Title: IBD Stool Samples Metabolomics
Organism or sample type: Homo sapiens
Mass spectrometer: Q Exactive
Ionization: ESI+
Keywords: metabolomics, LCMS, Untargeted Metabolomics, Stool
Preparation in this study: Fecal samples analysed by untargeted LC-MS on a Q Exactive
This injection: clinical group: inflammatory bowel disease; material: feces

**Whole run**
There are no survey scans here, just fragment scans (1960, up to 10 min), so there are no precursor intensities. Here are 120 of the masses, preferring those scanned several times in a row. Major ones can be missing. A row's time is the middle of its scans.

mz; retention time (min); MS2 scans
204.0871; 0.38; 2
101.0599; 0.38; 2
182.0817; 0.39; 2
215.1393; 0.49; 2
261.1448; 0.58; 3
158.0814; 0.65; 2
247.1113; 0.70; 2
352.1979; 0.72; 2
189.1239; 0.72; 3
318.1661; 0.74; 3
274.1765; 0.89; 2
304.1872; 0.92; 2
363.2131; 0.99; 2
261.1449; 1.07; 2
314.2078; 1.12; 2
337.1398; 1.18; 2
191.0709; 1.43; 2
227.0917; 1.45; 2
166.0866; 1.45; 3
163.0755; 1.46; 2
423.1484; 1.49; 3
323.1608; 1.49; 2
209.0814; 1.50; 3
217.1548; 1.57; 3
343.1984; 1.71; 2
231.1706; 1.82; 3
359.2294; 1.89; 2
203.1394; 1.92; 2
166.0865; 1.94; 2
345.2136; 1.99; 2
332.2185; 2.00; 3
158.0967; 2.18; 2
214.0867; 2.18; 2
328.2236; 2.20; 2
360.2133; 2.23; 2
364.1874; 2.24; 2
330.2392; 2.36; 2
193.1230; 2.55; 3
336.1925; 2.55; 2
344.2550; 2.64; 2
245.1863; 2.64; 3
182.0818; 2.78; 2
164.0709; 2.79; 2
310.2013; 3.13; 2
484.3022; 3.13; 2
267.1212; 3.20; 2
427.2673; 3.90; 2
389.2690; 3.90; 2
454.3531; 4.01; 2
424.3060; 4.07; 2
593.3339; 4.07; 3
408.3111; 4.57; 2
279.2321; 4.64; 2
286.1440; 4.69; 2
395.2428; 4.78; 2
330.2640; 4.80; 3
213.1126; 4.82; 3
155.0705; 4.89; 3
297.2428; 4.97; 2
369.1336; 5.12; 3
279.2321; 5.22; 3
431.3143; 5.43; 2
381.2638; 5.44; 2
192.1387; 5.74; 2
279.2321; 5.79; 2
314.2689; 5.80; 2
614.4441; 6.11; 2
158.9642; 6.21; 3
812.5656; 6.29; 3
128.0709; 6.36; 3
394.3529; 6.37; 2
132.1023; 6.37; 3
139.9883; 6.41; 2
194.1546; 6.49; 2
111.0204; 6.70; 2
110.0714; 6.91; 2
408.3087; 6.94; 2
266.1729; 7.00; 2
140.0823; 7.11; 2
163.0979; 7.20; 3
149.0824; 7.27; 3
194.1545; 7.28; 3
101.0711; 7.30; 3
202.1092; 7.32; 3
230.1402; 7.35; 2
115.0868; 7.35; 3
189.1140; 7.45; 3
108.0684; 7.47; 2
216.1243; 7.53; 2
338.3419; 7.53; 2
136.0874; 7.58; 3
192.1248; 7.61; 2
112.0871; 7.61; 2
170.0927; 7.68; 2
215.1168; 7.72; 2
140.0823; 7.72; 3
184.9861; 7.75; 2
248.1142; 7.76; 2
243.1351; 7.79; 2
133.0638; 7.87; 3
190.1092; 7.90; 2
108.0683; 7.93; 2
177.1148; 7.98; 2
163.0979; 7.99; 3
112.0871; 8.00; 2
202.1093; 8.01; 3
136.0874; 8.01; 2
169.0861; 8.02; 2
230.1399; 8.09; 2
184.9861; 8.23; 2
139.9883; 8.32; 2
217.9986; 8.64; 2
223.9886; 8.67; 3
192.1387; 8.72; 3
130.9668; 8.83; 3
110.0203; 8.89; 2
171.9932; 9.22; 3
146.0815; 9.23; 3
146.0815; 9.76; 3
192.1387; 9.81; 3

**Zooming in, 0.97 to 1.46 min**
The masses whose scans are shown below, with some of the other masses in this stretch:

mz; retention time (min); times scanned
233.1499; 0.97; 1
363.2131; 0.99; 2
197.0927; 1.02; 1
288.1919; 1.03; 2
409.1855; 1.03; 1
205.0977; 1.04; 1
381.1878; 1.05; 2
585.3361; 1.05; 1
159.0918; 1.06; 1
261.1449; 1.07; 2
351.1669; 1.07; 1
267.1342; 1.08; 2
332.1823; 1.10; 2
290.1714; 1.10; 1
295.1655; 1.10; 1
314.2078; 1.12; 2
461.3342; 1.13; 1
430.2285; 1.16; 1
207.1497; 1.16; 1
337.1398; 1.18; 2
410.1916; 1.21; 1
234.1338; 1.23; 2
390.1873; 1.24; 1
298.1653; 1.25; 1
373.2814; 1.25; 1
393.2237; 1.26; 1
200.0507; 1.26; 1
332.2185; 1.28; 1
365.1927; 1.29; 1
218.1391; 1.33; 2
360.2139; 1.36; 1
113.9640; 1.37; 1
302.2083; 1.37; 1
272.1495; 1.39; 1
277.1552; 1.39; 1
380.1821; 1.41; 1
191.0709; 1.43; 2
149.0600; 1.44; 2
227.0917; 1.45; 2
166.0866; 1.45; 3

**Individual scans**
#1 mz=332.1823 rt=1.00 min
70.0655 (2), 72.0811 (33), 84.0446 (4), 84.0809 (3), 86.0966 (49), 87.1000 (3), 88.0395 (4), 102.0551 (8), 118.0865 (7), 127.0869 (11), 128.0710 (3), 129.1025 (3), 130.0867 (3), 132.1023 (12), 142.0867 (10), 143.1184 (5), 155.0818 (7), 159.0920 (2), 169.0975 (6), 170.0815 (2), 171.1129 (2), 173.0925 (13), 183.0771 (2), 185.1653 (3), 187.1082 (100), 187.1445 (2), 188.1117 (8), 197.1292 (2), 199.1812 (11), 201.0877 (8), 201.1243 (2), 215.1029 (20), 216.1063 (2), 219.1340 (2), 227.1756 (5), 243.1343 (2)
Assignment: C14H26N3O6+; most likely C14H25N3O6 as [M+H]+. No structure assigned.
Assigned peaks:
  72.0811 = C4H10N+
  86.0966 = C5H12N+
  102.0551 = C4H8NO2+
  118.0865 = C5H12NO2+
  127.0869 = C6H11N2O+
  132.1023 = C6H14NO2+
  142.0867 = C7H12NO2+
  143.1184 = C7H15N2O+
  155.0818 = C7H11N2O2+
  169.0975 = C8H13N2O2+
  173.0925 = C7H13N2O3+
  187.1082 = C8H15N2O3+
  199.1812 = C11H23N2O+
  201.0877 = C8H13N2O4+
  215.1029 = C9H15N2O4+
  227.1756 = C12H23N2O2+
Candidates for C14H25N3O6 [M+H]+, with the chance of each:
  Asp-Val-Val, CC(C)C(NC(=O)C(NC(=O)C(N)CC(=O)O)C(C)C)C(=O)O (15%)
  none of these (85%)

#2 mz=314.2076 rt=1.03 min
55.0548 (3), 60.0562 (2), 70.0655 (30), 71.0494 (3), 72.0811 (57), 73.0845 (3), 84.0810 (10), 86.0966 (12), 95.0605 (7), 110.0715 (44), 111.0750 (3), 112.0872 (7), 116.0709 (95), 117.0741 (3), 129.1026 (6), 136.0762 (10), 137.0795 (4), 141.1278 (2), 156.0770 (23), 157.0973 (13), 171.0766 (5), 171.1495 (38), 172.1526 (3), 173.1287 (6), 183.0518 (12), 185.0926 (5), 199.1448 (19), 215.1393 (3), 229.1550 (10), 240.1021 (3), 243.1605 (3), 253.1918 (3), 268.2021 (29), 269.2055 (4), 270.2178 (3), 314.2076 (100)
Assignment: C15H28N3O4+; most likely C15H27N3O4 as [M+H]+. No structure assigned.
Assigned peaks:
  70.0655 = C4H8N+
  72.0811 = C4H10N+
  84.0810 = C5H10N+
  86.0966 = C5H12N+
  95.0605 = C5H7N2+
  110.0715 = C5H8N3+
  112.0872 = C5H10N3+
  116.0709 = C5H10NO2+
  129.1026 = C6H13N2O+
  136.0762 = C8H10NO+
  156.0770 = C6H10N3O2+
  157.0973 = C7H13N2O2+
  171.0766 = C7H11N2O3+
  171.1495 = C9H19N2O+
  173.1287 = C8H17N2O2+
  185.0926 = C8H13N2O3+
  199.1448 = C10H19N2O2+
  229.1550 = C11H21N2O3+ (loss of C4H7NO)
  268.2021 = C14H26N3O2+ (loss of CH2O2)
  314.2076 = C15H28N3O4+ precursor
Candidates for C15H27N3O4 [M+H]+, with the chance of each:
  Val-Val-Pro, CC(C)C(N)C(=O)NC(C(=O)N1CCCC1C(=O)O)C(C)C (16%)
  none of these (84%)

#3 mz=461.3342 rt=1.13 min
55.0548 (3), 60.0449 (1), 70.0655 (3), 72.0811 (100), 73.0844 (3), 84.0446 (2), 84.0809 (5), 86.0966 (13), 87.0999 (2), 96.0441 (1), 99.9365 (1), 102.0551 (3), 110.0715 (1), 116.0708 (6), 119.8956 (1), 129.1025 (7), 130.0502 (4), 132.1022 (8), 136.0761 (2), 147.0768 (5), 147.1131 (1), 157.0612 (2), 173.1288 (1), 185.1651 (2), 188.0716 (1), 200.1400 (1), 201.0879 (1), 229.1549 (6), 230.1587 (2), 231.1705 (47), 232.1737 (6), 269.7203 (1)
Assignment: The ion is C22H45N4O6+. Likely class: Carboxylic acids and derivatives.
Assigned peaks:
  72.0811 = C4H10N+
  84.0809 = C5H10N+
  86.0966 = C5H12N+
  116.0708 = C5H10NO2+
  129.1025 = C6H13N2O+
  130.0502 = C5H8NO3+
  132.1022 = C6H14NO2+
  147.0768 = C5H11N2O3+
  229.1549 = C11H21N2O3+
  231.1705 = C11H23N2O3+
Candidates for C11H22N2O3 [2M+H]+, with the chance of each:
  ValylIsoleucine, CCC(C)C(NC(=O)C(N)C(C)C)C(=O)O (19%)
  Valylleucine, CC(C)CC(NC(=O)C(N)C(C)C)C(=O)O (12%)
  none of these (69%)

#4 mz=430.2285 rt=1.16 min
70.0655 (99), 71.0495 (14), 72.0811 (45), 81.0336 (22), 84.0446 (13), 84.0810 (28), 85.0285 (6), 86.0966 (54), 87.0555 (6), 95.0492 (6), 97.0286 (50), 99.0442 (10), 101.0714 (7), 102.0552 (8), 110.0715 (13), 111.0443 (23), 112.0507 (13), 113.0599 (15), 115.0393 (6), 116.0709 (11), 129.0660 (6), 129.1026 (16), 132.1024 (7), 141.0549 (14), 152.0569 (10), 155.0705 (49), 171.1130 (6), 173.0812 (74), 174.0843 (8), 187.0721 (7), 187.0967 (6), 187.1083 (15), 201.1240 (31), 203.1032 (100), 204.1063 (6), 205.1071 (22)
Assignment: Tentative composition C17H36NO11+. This scan alone may not settle the call.
Assigned peaks:
  71.0495 = C4H7O+
  81.0336 = C5H5O+
  85.0285 = C4H5O2+
  95.0492 = C6H7O+
  97.0286 = C5H5O2+
  99.0442 = C5H7O2+
  111.0443 = C6H7O2+
  113.0599 = C6H9O2+
  115.0393 = C5H7O3+
  141.0549 = C7H9O3+
  155.0705 = C8H11O3+
  173.0812 = C8H13O4+
  187.0967 = C9H15O4+

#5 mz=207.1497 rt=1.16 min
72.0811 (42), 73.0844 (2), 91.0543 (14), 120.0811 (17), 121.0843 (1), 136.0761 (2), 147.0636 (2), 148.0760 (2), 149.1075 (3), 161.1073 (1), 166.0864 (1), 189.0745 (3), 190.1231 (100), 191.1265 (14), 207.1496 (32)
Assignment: C12H19N2O+; most likely C12H18N2O as [M+H]+. No structure assigned. Likely class: Benzene and substituted derivatives.
Assigned peaks:
  72.0811 = C4H10N+
  91.0543 = C7H7+
  120.0811 = C8H10N+ (loss of C4H9NO)
  190.1231 = C12H16NO+ (loss of NH3)
  207.1496 = C12H19N2O+ precursor
Candidates for C12H18N2O [M+H]+, with the chance of each:
  N-(4-aminobutyl)-2-phenylacetamide, NCCCCNC(=O)Cc1ccccc1 (in silico) (22%)
  none of these (78%)

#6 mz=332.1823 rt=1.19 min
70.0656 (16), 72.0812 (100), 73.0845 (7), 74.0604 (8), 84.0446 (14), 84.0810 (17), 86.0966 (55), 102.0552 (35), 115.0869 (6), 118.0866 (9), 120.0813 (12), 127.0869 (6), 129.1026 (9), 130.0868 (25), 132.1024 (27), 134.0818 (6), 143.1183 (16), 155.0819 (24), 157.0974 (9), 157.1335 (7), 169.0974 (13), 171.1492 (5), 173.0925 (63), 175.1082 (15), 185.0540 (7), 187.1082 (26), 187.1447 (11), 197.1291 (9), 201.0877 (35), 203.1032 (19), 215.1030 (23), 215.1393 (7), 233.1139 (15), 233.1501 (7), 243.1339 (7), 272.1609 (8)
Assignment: C14H26N3O6+; most likely C14H25N3O6 as [M+H]+. No structure assigned.
Assigned peaks:
  70.0656 = C4H8N+
  72.0812 = C4H10N+
  74.0604 = C3H8NO+
  84.0446 = C4H6NO+
  84.0810 = C5H10N+
  86.0966 = C5H12N+
  102.0552 = C4H8NO2+
  115.0869 = C5H11N2O+
  118.0866 = C5H12NO2+
  120.0813 = C8H10N+
  127.0869 = C6H11N2O+
  129.1026 = C6H13N2O+
  130.0868 = C6H12NO2+
  132.1024 = C6H14NO2+
  134.0818 = C5H12NO3+
  143.1183 = C7H15N2O+
  155.0819 = C7H11N2O2+
  157.0974 = C7H13N2O2+
  157.1335 = C8H17N2O+
  169.0974 = C8H13N2O2+
  171.1492 = C9H19N2O+
  173.0925 = C7H13N2O3+
  175.1082 = C7H15N2O3+
  187.1082 = C8H15N2O3+
  187.1447 = C9H19N2O2+
  197.1291 = C10H17N2O2+
  201.0877 = C8H13N2O4+
  203.1032 = C8H15N2O4+
  215.1030 = C9H15N2O4+
  215.1393 = C10H19N2O3+
  233.1139 = C9H17N2O5+ (loss of C5H9NO)
  233.1501 = C10H21N2O4+ (loss of C4H5NO2)
  243.1339 = C11H19N2O4+ (loss of C3H7NO2)
  272.1609 = C12H22N3O4+ (loss of C2H4O2)

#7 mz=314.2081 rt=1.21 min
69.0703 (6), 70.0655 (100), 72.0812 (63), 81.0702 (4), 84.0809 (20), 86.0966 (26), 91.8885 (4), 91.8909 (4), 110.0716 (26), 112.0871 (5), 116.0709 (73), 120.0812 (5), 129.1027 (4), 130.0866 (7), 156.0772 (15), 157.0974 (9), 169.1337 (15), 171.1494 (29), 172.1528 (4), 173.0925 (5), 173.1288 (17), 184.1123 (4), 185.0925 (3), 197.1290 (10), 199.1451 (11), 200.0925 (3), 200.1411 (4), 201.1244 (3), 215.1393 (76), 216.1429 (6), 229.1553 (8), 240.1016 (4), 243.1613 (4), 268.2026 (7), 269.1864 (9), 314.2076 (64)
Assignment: C15H28N3O4+; most likely C15H27N3O4 as [M+H]+. No structure assigned.
Assigned peaks:
  69.0703 = C5H9+
  70.0655 = C4H8N+
  72.0812 = C4H10N+
  84.0809 = C5H10N+
  86.0966 = C5H12N+
  110.0716 = C5H8N3+
  112.0871 = C5H10N3+
  116.0709 = C5H10NO2+
  120.0812 = C8H10N+
  129.1027 = C6H13N2O+
  130.0866 = C6H12NO2+
  156.0772 = C6H10N3O2+
  157.0974 = C7H13N2O2+
  169.1337 = C9H17N2O+
  171.1494 = C9H19N2O+
  173.0925 = C7H13N2O3+
  173.1288 = C8H17N2O2+
  197.1290 = C10H17N2O2+
  199.1451 = C10H19N2O2+
  215.1393 = C10H19N2O3+ (loss of C5H9NO)
  229.1553 = C11H21N2O3+ (loss of C4H7NO)
  268.2026 = C14H26N3O2+ (loss of CH2O2)
  269.1864 = C14H25N2O3+ (loss of CH3NO)
  314.2076 = C15H28N3O4+ precursor

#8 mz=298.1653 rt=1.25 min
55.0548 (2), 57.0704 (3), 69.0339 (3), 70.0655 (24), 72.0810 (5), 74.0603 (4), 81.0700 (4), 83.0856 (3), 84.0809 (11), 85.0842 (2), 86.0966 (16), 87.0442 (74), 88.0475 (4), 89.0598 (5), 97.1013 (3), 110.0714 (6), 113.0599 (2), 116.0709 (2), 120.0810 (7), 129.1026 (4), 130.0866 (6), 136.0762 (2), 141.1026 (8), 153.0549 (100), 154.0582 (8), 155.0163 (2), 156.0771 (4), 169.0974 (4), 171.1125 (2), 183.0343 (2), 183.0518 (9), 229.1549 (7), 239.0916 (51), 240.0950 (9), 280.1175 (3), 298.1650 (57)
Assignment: C15H24NO5+; most likely C15H24NO5 as [M]+. No structure assigned.
Assigned peaks:
  70.0655 = C4H8N+
  72.0810 = C4H10N+
  81.0700 = C6H9+
  84.0809 = C5H10N+
  86.0966 = C5H12N+
  87.0442 = C4H7O2+
  89.0598 = C4H9O2+
  120.0810 = C8H10N+
  130.0866 = C6H12NO2+
  153.0549 = C8H9O3+
  239.0916 = C12H15O5+ (loss of C3H9N)
  298.1650 = C15H24NO5+ precursor

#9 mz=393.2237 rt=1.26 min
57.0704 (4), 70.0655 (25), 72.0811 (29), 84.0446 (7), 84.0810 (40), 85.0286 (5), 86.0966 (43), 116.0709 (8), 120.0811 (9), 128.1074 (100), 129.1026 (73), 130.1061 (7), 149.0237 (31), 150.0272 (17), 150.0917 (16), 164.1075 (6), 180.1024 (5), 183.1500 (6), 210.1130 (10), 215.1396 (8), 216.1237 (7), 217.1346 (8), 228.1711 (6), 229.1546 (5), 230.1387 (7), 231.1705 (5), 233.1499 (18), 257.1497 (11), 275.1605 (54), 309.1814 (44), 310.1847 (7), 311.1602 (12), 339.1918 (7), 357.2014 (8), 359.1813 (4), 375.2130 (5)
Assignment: Tentative composition C17H33N2O8+.
Assigned peaks:
  57.0704 = C4H9+
  70.0655 = C4H8N+
  72.0811 = C4H10N+
  84.0446 = C4H6NO+
  84.0810 = C5H10N+
  85.0286 = C4H5O2+
  86.0966 = C5H12N+
  116.0709 = C5H10NO2+
  120.0811 = C8H10N+
  128.1074 = C7H14NO+
  129.1026 = C6H13N2O+
  149.0237 = C8H5O3+
  150.0917 = C9H12NO+
  164.1075 = C10H14NO+
  180.1024 = C10H14NO2+
  183.1500 = C10H19N2O+
  210.1130 = C11H16NO3+
  215.1396 = C10H19N2O3+
  216.1237 = C10H18NO4+
  229.1546 = C11H21N2O3+
  230.1387 = C11H20NO4+
  231.1705 = C11H23N2O3+
  233.1499 = C10H21N2O4+
  257.1497 = C12H21N2O4+
  275.1605 = C12H23N2O5+
  309.1814 = C16H25N2O4+
  311.1602 = C15H23N2O5+
  339.1918 = C17H27N2O5+ (loss of 3 H2O)
  375.2130 = C17H31N2O7+ (loss of H2O)

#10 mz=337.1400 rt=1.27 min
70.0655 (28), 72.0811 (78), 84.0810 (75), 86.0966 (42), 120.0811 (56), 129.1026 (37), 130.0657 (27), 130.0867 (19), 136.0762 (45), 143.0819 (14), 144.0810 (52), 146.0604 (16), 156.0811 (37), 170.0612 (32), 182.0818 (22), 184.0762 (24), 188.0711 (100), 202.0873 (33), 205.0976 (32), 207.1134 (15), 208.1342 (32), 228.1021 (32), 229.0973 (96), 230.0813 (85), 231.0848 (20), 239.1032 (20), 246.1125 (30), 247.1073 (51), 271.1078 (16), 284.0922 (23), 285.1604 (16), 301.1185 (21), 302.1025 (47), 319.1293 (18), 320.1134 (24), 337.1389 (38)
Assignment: C16H21N2O6+; most likely C16H20N2O6 as [M+H]+. No structure assigned.
Assigned peaks:
  70.0655 = C4H8N+
  72.0811 = C4H10N+
  84.0810 = C5H10N+
  86.0966 = C5H12N+
  120.0811 = C8H10N+
  129.1026 = C6H13N2O+
  130.0657 = C9H8N+
  130.0867 = C6H12NO2+
  136.0762 = C8H10NO+
  143.0819 = C6H11N2O2+
  144.0810 = C10H10N+
  146.0604 = C9H8NO+
  156.0811 = C11H10N+
  170.0612 = C11H8NO+
  182.0818 = C9H12NO3+
  184.0762 = C12H10NO+
  188.0711 = C11H10NO2+
  202.0873 = C12H12NO2+
  205.0976 = C11H13N2O2+
  207.1134 = C11H15N2O2+
  208.1342 = C12H18NO2+
  228.1021 = C14H14NO2+
  229.0973 = C13H13N2O2+
  230.0813 = C13H12NO3+
  239.1032 = C11H15N2O4+ (loss of C5H6O2)
  246.1125 = C14H16NO3+ (loss of C2H5NO3)
  247.1073 = C13H15N2O3+ (loss of C3H6O3)
  271.1078 = C15H15N2O3+
  284.0922 = C16H14NO4+ (loss of 2 H2O + NH3)
  301.1185 = C16H17N2O4+ (loss of 2 H2O)
  302.1025 = C16H16NO5+ (loss of H2O + NH3)
  319.1293 = C16H19N2O5+ (loss of H2O)
  320.1134 = C16H18NO6+ (loss of NH3)
  337.1389 = C16H21N2O6+ precursor

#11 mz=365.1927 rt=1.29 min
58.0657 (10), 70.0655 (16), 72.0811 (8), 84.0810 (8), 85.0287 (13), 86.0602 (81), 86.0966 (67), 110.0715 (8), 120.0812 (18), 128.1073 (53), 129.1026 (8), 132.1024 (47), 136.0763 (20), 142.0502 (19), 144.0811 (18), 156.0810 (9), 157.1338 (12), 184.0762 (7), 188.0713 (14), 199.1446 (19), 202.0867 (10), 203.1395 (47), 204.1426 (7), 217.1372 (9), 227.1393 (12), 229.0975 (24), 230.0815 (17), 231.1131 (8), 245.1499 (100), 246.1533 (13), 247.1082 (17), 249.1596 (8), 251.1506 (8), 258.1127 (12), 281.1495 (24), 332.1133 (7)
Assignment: Mass differences fit C6H10O5 to 203.1395. Low-mass fragments fit 157.1338 C8H17N2O+, 156.0810 C11H10N+, 144.0811 C10H10N+, 142.0502 C6H8NO3+, 136.0763 C8H10NO+, 132.1024 C6H14NO2+, 129.1026 C6H13N2O+, 128.1073 C7H14NO+, 120.0812 C8H10N+, 110.0715 C5H8N3+, 86.0966 C5H12N+, 86.0602 C4H8NO+, 85.0287 C4H5O2+, 84.0810 C5H10N+, 72.0811 C4H10N+, 70.0655 C4H8N+, 58.0657 C3H8N+. Commonly read as 136.0763 (tyrosine immonium), 120.0812 (phenylalanine immonium), 70.0655 (proline immonium), though other structures fit. Candidate ion formulas, none certain: C15H29N2O8+ 0.22.

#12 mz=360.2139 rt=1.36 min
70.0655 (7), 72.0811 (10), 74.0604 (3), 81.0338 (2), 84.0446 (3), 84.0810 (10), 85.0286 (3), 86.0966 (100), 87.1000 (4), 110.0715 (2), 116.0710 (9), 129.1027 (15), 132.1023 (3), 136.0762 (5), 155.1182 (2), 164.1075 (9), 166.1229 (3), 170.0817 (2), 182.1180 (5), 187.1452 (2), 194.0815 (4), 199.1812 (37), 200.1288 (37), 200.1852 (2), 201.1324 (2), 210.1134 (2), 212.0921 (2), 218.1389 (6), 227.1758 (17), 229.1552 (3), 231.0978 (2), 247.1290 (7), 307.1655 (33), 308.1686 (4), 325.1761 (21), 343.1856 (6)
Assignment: [M+H]+ of C16H29N3O6; a weak lead is Leu-Leu-Asp, CC(C)CC(N)C(=O)NC(CC(C)C)C(=O)NC(CC(=O)O)C(=O)O or something close to it.
Assigned peaks:
  70.0655 = C4H8N+
  72.0811 = C4H10N+
  84.0810 = C5H10N+
  86.0966 = C5H12N+
  116.0710 = C5H10NO2+
  129.1027 = C6H13N2O+
  136.0762 = C8H10NO+
  164.1075 = C10H14NO+
  182.1180 = C10H16NO2+
  194.0815 = C10H12NO3+
  199.1812 = C11H23N2O+
  200.1288 = C10H18NO3+
  218.1389 = C10H20NO4+
  227.1758 = C12H23N2O2+
  247.1290 = C10H19N2O5+
  307.1655 = C16H23N2O4+ (loss of 2 H2O + NH3)
  325.1761 = C16H25N2O5+ (loss of H2O + NH3)
Candidates for C16H29N3O6 [M+H]+, with the chance of each:
  Leu-Leu-Asp, CC(C)CC(N)C(=O)NC(CC(C)C)C(=O)NC(CC(=O)O)C(=O)O (30%)
  Leu-Ile-Asp, CCC(C)C(NC(=O)C(N)CC(C)C)C(=O)NC(CC(=O)O)C(=O)O (7%)
  Ile-Leu-Asp, CCC(C)C(N)C(=O)NC(CC(C)C)C(=O)NC(CC(=O)O)C(=O)O (5%)
  Ile-Ile-Asp, CCC(C)C(N)C(=O)NC(C(=O)NC(CC(=O)O)C(=O)O)C(C)CC (5%)
  none of these (53%)

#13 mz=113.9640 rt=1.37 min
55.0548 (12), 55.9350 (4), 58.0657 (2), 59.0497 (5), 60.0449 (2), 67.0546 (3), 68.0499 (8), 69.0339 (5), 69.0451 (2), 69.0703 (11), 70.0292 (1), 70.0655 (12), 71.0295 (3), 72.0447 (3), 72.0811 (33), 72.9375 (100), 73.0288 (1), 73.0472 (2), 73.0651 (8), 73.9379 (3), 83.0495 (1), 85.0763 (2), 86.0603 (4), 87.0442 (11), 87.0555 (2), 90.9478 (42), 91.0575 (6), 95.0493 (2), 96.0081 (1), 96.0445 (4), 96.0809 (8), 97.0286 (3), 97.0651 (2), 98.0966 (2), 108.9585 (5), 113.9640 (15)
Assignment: Likely iron adduct ion: FeC2H4NO+.

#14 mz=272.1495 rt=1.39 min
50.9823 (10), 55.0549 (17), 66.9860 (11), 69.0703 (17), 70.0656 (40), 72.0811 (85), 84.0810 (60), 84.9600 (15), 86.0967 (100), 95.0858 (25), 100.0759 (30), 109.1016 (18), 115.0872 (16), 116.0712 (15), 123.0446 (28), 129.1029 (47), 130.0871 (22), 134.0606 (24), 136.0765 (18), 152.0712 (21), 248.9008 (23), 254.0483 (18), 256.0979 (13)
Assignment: Tentative composition C13H22NO5+.
Assigned peaks:
  55.0549 = C4H7+
  69.0703 = C5H9+
  70.0656 = C4H8N+
  72.0811 = C4H10N+
  84.0810 = C5H10N+
  86.0967 = C5H12N+
  95.0858 = C7H11+
  100.0759 = C5H10NO+
  109.1016 = C8H13+
  116.0712 = C5H10NO2+
  123.0446 = C7H7O2+
  130.0871 = C6H12NO2+
  134.0606 = C8H8NO+
  136.0765 = C8H10NO+
  152.0712 = C8H10NO2+

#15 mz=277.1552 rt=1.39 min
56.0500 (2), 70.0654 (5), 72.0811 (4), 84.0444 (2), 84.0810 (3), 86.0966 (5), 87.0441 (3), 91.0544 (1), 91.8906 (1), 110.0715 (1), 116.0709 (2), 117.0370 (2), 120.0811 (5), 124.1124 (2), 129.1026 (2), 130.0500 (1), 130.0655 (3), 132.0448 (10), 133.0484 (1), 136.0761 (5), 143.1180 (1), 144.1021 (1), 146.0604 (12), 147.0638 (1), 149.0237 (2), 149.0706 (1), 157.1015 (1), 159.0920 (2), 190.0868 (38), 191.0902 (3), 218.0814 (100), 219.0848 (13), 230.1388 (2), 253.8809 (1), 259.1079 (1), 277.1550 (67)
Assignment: Tentative composition C15H21N2O3+.
Assigned peaks:
  70.0654 = C4H8N+
  86.0966 = C5H12N+
  120.0811 = C8H10N+
  132.0448 = C8H6NO+
  136.0761 = C8H10NO+
  146.0604 = C9H8NO+
  190.0868 = C11H12NO2+ (loss of C4H9NO)
  218.0814 = C12H12NO3+ (loss of C3H9N)
  277.1550 = C15H21N2O3+ precursor
Candidates for C15H21N2O3 [M]+, with the chance of each:
  C[N+](C)(C)CCOC(=O)CC1C(=O)Nc2ccccc21 (in silico) (13%)
  none of these (87%)

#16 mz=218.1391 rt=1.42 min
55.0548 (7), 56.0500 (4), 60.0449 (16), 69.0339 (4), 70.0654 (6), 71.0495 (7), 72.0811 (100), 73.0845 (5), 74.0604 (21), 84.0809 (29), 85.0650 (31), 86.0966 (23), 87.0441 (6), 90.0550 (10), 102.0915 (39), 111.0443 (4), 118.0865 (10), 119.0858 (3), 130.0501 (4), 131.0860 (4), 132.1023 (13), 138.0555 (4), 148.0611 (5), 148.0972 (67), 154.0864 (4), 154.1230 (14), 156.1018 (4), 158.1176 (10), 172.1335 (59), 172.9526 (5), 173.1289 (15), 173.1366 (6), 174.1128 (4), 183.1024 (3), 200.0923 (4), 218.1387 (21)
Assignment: The ion is C10H20NO4+. Likely class: Carboxylic acids and derivatives.
Assigned peaks:
  55.0548 = C4H7+
  60.0449 = C2H6NO+
  70.0654 = C4H8N+
  71.0495 = C4H7O+
  72.0811 = C4H10N+
  74.0604 = C3H8NO+
  84.0809 = C5H10N+
  85.0650 = C5H9O+
  86.0966 = C5H12N+
  87.0441 = C4H7O2+
  90.0550 = C3H8NO2+
  102.0915 = C5H12NO+
  118.0865 = C5H12NO2+
  132.1023 = C6H14NO2+ (loss of C4H6O2)
  148.0611 = C5H10NO4+ (loss of C5H10)
  148.0972 = C6H14NO3+ (loss of C4H6O)
  154.0864 = C8H12NO2+
  154.1230 = C9H16NO+ (loss of CH2O2 + H2O)
  158.1176 = C8H16NO2+ (loss of C2H4O2)
  172.1335 = C9H18NO2+ (loss of CH2O2)
  174.1128 = C8H16NO3+ (loss of C2H4O)
  218.1387 = C10H20NO4+ precursor

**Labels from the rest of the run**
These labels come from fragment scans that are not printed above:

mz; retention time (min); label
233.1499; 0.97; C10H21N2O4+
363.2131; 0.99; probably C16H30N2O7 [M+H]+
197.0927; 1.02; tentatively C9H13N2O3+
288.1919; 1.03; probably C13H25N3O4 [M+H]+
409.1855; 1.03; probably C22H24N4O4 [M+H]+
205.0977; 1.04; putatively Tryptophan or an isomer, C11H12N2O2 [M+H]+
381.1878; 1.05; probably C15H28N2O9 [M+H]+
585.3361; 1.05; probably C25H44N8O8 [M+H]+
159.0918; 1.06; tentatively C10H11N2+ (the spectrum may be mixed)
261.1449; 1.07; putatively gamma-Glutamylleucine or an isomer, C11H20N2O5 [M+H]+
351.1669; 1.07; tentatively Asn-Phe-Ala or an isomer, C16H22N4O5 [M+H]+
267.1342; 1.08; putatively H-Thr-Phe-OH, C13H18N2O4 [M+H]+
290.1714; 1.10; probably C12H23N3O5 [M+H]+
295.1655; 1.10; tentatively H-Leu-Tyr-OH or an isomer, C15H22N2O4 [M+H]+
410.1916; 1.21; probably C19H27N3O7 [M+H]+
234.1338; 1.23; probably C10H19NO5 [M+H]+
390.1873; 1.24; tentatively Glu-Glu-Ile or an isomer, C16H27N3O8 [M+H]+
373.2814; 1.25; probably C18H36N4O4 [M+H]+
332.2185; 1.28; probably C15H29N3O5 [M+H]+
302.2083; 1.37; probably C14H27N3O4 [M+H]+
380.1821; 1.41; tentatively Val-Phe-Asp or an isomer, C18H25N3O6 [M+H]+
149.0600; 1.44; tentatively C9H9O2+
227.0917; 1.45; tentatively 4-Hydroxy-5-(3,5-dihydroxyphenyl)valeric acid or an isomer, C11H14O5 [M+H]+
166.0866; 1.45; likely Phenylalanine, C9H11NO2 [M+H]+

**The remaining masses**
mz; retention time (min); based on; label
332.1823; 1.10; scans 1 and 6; probably C14H25N3O6 [M+H]+
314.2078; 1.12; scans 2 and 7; probably C15H27N3O4 [M+H]+
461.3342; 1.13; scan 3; C22H45N4O6+
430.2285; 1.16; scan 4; tentatively C17H36NO11+
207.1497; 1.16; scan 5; probably C12H18N2O [M+H]+
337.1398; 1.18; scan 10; probably C16H20N2O6 [M+H]+
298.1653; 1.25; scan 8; probably C15H24NO5 [M]+
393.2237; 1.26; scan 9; tentatively C17H33N2O8+
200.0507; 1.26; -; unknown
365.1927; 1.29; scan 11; unknown
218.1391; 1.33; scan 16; C10H20NO4+
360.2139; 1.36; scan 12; tentatively Leu-Leu-Asp or an isomer, C16H29N3O6 [M+H]+
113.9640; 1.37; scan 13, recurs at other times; probably an iron adduct ion (perhaps background, or a peak's tail)
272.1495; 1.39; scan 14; tentatively C13H22NO5+
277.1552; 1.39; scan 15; tentatively C15H21N2O3+
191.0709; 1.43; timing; probably [M+H-2H2O]+ of the molecule that gives 227.0917 (C11H14O5)

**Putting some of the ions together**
- At 1.45 min, 2 masses probably come from one molecule, tentatively 4-Hydroxy-5-(3,5-dihydroxyphenyl)valeric acid or an isomer (C11H14O5): 227.0917 [M+H]+ and 191.0709 [M+H-2H2O]+.